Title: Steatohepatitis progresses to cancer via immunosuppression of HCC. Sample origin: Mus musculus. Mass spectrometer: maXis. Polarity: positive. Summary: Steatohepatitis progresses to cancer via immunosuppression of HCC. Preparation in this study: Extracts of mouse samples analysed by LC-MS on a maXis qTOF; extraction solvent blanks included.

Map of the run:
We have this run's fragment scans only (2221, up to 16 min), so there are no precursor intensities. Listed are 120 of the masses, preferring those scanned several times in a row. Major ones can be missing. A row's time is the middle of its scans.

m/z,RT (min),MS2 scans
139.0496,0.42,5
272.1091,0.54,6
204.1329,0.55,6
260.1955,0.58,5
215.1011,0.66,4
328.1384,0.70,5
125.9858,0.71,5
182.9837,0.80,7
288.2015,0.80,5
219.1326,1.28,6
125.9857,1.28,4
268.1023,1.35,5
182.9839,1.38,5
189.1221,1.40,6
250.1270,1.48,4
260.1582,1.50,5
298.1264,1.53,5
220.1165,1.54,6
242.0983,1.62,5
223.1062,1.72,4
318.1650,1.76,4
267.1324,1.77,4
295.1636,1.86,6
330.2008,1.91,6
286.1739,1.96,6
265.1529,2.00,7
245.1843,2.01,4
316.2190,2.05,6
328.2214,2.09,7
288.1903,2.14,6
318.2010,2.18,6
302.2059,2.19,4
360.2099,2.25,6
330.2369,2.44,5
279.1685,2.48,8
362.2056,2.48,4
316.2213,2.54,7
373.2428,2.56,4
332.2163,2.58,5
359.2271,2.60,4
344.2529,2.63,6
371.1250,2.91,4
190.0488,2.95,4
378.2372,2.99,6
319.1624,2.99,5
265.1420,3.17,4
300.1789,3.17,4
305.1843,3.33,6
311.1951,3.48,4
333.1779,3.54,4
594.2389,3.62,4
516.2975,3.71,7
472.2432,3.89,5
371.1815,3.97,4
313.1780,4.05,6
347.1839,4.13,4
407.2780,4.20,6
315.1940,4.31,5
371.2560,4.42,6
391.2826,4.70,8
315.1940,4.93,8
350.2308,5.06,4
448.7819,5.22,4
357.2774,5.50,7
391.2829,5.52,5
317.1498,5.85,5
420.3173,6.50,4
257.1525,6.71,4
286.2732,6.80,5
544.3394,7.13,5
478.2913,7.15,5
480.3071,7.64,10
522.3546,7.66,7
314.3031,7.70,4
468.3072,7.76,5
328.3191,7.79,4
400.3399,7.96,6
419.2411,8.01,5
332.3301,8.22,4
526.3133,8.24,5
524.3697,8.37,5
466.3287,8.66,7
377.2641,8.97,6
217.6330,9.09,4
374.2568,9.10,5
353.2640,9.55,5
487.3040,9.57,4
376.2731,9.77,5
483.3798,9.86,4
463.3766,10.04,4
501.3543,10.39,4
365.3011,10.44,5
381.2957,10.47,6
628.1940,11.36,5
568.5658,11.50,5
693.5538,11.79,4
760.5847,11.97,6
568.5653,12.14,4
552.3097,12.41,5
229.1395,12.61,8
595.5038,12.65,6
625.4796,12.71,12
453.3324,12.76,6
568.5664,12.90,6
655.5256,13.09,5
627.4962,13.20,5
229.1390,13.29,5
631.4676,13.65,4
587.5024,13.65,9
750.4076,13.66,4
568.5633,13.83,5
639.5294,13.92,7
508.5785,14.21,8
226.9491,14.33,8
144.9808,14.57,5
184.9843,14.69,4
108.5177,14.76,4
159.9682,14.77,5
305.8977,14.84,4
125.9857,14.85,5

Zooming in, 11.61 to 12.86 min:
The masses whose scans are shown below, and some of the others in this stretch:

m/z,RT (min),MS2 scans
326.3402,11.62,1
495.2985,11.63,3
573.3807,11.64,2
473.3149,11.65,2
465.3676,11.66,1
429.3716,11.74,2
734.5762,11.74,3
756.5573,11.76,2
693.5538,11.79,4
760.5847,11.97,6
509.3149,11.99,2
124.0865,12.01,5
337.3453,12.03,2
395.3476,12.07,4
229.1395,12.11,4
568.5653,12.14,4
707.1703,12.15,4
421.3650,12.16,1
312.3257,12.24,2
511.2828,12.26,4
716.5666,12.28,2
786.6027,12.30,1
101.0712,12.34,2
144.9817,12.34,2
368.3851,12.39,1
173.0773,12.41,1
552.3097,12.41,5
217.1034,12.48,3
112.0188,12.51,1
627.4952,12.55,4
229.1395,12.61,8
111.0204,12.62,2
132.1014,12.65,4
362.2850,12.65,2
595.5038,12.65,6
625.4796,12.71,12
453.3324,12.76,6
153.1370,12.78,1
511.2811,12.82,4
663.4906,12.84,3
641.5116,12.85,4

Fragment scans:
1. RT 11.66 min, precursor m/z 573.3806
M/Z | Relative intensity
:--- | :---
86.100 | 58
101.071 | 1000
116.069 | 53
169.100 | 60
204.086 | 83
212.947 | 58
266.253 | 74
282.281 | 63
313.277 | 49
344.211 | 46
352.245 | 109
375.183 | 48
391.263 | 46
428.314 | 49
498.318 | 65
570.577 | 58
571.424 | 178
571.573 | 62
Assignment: Small ions: 116.069 C5H10NO2+, 101.071 C4H9N2O+.

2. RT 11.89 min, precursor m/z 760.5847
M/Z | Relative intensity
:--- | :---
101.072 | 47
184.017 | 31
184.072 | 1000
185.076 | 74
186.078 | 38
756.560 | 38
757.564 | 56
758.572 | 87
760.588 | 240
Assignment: Level 3: PC 34:1 | C42H82NO8P | [M+H]+.
Assigned peaks:
  m/z 760.588 precursor
  m/z 184.072 C5H15NO4P+

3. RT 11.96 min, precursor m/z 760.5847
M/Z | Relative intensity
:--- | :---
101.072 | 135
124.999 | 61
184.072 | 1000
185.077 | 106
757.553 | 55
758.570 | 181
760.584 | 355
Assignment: Level 3: PC 34:1 | C42H82NO8P | [M+H]+.
Assigned peaks:
  m/z 760.584 precursor
  m/z 184.072 C5H15NO4P+
  m/z 124.999 C2H6O4P+

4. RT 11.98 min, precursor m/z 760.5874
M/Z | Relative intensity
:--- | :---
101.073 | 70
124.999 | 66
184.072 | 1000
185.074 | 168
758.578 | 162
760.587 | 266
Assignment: PC 34:1, C42H82NO8P, [M+H]+; phosphatidylcholine by its class-specific fragments.
Assigned peaks:
  m/z 760.587 precursor
  m/z 184.072 C5H15NO4P+
  m/z 124.999 C2H6O4P+

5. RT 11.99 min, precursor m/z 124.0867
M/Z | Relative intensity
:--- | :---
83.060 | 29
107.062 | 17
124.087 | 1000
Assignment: Ion formula C6H10N3+; adduct and structure open. Confidence 1.00.
Assigned peaks:
  m/z 124.087 precursor
  m/z 83.060 C4H7N2+

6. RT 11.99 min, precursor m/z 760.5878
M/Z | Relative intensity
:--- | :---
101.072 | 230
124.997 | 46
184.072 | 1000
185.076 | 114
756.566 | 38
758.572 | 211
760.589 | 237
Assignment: Level 3: PC 34:1 | C42H82NO8P | [M+H]+.
Assigned peaks:
  m/z 760.589 precursor
  m/z 184.072 C5H15NO4P+

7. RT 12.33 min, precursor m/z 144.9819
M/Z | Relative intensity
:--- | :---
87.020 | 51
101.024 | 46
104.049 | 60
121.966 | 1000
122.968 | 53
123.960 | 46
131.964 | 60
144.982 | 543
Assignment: Likely inorganic or metal-containing ion. Confidence 0.80.

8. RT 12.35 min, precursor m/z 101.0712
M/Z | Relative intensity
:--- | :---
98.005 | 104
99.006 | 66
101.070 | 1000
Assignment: Tentative composition C4H9N2O+.

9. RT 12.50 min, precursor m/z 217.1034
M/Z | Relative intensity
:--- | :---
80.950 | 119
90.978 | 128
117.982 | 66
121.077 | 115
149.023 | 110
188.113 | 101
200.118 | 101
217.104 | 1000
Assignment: Likely inorganic or metal-containing ion. A better scan would help confirm this. Confidence 0.76.

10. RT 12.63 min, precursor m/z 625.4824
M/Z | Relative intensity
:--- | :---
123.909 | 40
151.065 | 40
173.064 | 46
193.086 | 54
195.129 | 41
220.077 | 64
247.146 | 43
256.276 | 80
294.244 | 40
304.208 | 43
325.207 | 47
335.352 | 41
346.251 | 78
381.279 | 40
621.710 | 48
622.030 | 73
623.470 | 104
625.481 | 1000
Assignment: Tentative composition C40H65O5+. A better scan would help confirm this.

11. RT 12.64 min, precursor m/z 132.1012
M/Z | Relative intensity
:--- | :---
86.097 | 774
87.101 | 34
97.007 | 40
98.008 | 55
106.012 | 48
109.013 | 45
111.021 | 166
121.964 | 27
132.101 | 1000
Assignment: [M+H]+ of C6H13NO2; a weak lead is Leucine, CC(C)CC(N)C(=O)O or something close to it. Confidence 0.67. Class: Carboxylic acids and derivatives. A better scan would help confirm this.
Assigned peaks:
  m/z 132.101 precursor
  m/z 86.097 C5H12N+

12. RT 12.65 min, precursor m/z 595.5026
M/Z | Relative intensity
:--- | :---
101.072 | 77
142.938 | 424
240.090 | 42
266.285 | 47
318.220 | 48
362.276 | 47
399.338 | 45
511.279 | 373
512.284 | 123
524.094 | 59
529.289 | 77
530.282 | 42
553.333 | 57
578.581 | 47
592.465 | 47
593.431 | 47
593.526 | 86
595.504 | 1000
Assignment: Small ions: 101.072 C4H9N2O+.

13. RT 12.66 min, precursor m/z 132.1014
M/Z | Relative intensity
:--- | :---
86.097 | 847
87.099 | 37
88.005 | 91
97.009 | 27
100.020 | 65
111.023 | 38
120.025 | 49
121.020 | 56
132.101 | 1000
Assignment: Ion C6H14NO2+, likely [M+H]+ of C6H13NO2; structure open. Confidence 0.93. Class: Carboxylic acids and derivatives. A better scan would help confirm this.
Assigned peaks:
  m/z 132.101 precursor
  m/z 86.097 C5H12N+
Possible structures for C6H13NO2 [M+H]+ (probability):
  Leucine, CC(C)CC(N)C(=O)O, p=0.47
  Isoleucine, CCC(C)C(N)C(=O)O, p=0.06
  none of these, p=0.47

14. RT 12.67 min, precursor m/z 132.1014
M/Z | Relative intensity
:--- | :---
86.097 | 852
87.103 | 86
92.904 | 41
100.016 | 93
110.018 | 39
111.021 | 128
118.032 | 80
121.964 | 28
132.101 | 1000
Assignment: [M+H]+ of C6H13NO2; a weak lead is Leucine, CC(C)CC(N)C(=O)O or something close to it. Confidence 0.53. Class: Carboxylic acids and derivatives. A better scan would help confirm this.
Assigned peaks:
  m/z 132.101 precursor
  m/z 86.097 C5H12N+

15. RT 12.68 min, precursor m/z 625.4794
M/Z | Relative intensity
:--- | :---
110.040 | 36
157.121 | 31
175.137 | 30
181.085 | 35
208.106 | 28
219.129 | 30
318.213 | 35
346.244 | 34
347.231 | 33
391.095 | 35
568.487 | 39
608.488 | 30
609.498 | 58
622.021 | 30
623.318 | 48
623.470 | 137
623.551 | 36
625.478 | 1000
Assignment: Tentative composition C40H65O5+. A better scan would help confirm this.

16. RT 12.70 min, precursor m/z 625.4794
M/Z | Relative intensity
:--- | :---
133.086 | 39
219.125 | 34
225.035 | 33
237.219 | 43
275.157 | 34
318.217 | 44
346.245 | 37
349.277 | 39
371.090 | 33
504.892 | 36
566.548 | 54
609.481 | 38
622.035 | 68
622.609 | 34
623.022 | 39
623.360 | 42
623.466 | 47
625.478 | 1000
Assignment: Tentative composition C40H65O5+. A better scan would help confirm this.

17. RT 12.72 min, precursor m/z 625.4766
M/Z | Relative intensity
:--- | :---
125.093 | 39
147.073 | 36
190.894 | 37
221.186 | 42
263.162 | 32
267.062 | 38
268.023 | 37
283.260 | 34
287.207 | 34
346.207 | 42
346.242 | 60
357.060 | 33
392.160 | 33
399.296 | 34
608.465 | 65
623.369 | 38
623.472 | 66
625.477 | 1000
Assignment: Tentative composition C40H65O5+. A better scan would help confirm this.

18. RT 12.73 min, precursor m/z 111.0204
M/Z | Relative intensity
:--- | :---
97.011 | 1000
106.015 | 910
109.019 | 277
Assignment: Tentative composition C2H8O3P+. A better scan would help confirm this. Much of the strong signal is not assigned to this ion.

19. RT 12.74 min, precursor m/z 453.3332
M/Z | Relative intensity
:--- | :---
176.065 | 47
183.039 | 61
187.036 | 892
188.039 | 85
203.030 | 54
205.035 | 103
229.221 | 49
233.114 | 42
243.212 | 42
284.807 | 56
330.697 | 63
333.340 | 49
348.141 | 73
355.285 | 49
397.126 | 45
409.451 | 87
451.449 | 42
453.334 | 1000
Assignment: Tentative composition C30H45O3+. A better scan would help confirm this.

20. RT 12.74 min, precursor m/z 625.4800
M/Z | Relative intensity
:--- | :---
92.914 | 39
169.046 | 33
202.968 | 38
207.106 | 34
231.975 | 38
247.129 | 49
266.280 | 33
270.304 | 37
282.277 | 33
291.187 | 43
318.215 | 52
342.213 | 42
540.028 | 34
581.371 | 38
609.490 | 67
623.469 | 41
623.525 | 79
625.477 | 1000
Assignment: Tentative composition C40H65O5+. A better scan would help confirm this.

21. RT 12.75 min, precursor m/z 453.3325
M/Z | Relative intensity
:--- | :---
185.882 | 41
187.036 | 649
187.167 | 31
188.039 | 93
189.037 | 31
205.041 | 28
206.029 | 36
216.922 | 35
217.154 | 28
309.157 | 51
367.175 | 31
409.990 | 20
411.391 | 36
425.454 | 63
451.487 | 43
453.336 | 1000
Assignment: Tentative composition C30H45O3+. A better scan would help confirm this.

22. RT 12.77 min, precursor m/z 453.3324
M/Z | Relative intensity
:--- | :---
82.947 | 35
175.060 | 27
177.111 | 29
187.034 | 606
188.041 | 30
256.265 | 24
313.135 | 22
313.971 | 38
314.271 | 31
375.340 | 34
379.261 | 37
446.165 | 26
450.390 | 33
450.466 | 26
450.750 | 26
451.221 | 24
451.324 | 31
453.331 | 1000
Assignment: Tentative composition C30H45O3+. A better scan would help confirm this.

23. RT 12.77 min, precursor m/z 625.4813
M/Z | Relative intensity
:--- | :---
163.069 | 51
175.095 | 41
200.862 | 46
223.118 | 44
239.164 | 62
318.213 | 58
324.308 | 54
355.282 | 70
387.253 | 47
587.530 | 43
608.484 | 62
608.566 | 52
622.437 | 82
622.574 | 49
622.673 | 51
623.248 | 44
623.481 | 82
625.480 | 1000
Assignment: Tentative composition C40H65O5+. A better scan would help confirm this.

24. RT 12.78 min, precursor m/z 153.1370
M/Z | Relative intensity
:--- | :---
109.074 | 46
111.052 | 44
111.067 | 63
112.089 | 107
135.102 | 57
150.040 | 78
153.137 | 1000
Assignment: Tentative composition C9H17N2+. A better scan would help confirm this.

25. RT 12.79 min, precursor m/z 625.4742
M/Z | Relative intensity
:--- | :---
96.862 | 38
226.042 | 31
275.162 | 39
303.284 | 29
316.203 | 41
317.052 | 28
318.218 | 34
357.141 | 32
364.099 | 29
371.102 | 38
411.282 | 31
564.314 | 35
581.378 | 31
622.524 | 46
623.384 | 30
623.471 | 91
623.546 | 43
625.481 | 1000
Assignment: Tentative composition C38H66NaO5+. This ion alone may not settle the call.

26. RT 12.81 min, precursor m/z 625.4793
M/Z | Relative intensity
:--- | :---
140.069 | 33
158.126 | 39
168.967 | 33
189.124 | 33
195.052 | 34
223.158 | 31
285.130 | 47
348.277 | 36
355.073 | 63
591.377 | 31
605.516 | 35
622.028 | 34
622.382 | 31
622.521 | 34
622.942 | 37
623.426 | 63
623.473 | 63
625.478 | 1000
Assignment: Tentative composition C38H66NaO5+. This ion alone may not settle the call.

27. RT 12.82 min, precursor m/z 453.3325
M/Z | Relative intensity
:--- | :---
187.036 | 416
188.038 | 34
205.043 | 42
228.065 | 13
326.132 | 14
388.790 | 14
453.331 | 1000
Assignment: Tentative composition C30H45O3+. A better scan would help confirm this.

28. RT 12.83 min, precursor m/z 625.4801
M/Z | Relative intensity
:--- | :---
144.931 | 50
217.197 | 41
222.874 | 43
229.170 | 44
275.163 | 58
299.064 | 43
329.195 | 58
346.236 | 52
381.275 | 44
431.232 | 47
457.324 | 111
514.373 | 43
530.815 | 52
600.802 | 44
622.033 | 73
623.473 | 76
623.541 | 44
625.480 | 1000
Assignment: Tentative composition C38H66NaO5+. This ion alone may not settle the call.

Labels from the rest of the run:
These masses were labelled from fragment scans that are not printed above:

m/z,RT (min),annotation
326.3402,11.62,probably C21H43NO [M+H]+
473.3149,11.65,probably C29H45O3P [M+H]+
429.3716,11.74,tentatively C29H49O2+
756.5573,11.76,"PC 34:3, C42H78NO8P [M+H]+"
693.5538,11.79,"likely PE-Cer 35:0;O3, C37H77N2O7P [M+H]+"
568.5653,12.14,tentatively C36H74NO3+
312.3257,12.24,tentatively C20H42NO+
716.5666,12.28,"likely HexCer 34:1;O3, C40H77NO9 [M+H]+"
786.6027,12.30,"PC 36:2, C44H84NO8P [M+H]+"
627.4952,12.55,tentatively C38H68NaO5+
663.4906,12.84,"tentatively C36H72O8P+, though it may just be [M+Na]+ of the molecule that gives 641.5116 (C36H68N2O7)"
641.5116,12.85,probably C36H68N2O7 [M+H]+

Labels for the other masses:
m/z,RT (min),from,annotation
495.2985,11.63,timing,probably [M+Na]+ of the molecule that gives 473.3149 (C29H45O3P)
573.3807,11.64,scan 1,unassigned
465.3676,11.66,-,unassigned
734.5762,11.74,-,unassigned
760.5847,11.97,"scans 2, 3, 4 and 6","PC 34:1, C42H82NO8P [M+H]+"
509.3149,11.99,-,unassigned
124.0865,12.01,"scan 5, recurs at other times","C6H10N3+ (perhaps background, or a peak's tail)"
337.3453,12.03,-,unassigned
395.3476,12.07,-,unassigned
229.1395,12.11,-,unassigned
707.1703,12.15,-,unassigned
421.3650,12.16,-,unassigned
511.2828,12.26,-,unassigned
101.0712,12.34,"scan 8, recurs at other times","tentatively C4H9N2O+ (perhaps background, or a peak's tail)"
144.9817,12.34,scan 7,probably an inorganic or metal-containing ion
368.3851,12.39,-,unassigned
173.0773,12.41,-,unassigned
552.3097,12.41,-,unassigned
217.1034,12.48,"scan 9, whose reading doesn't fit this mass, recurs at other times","unassigned (perhaps background, or a peak's tail)"
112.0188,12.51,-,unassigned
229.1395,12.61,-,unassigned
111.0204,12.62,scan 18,tentatively C2H8O3P+ (the spectrum may be mixed)
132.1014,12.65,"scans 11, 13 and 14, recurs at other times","tentatively Leucine or an isomer, C6H13NO2 [M+H]+ (perhaps background, or a peak's tail)"
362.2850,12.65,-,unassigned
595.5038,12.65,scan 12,unassigned
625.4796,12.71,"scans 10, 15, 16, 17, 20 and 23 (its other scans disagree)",tentatively C40H65O5+
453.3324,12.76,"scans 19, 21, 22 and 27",tentatively C30H45O3+
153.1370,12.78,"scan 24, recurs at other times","tentatively C9H17N2+ (perhaps background, or a peak's tail)"
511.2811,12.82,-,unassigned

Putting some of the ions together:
- At 11.65 min, 2 masses probably come from one molecule, C29H45O3P: 473.3149 [M+H]+ and 495.2985 [M+Na]+.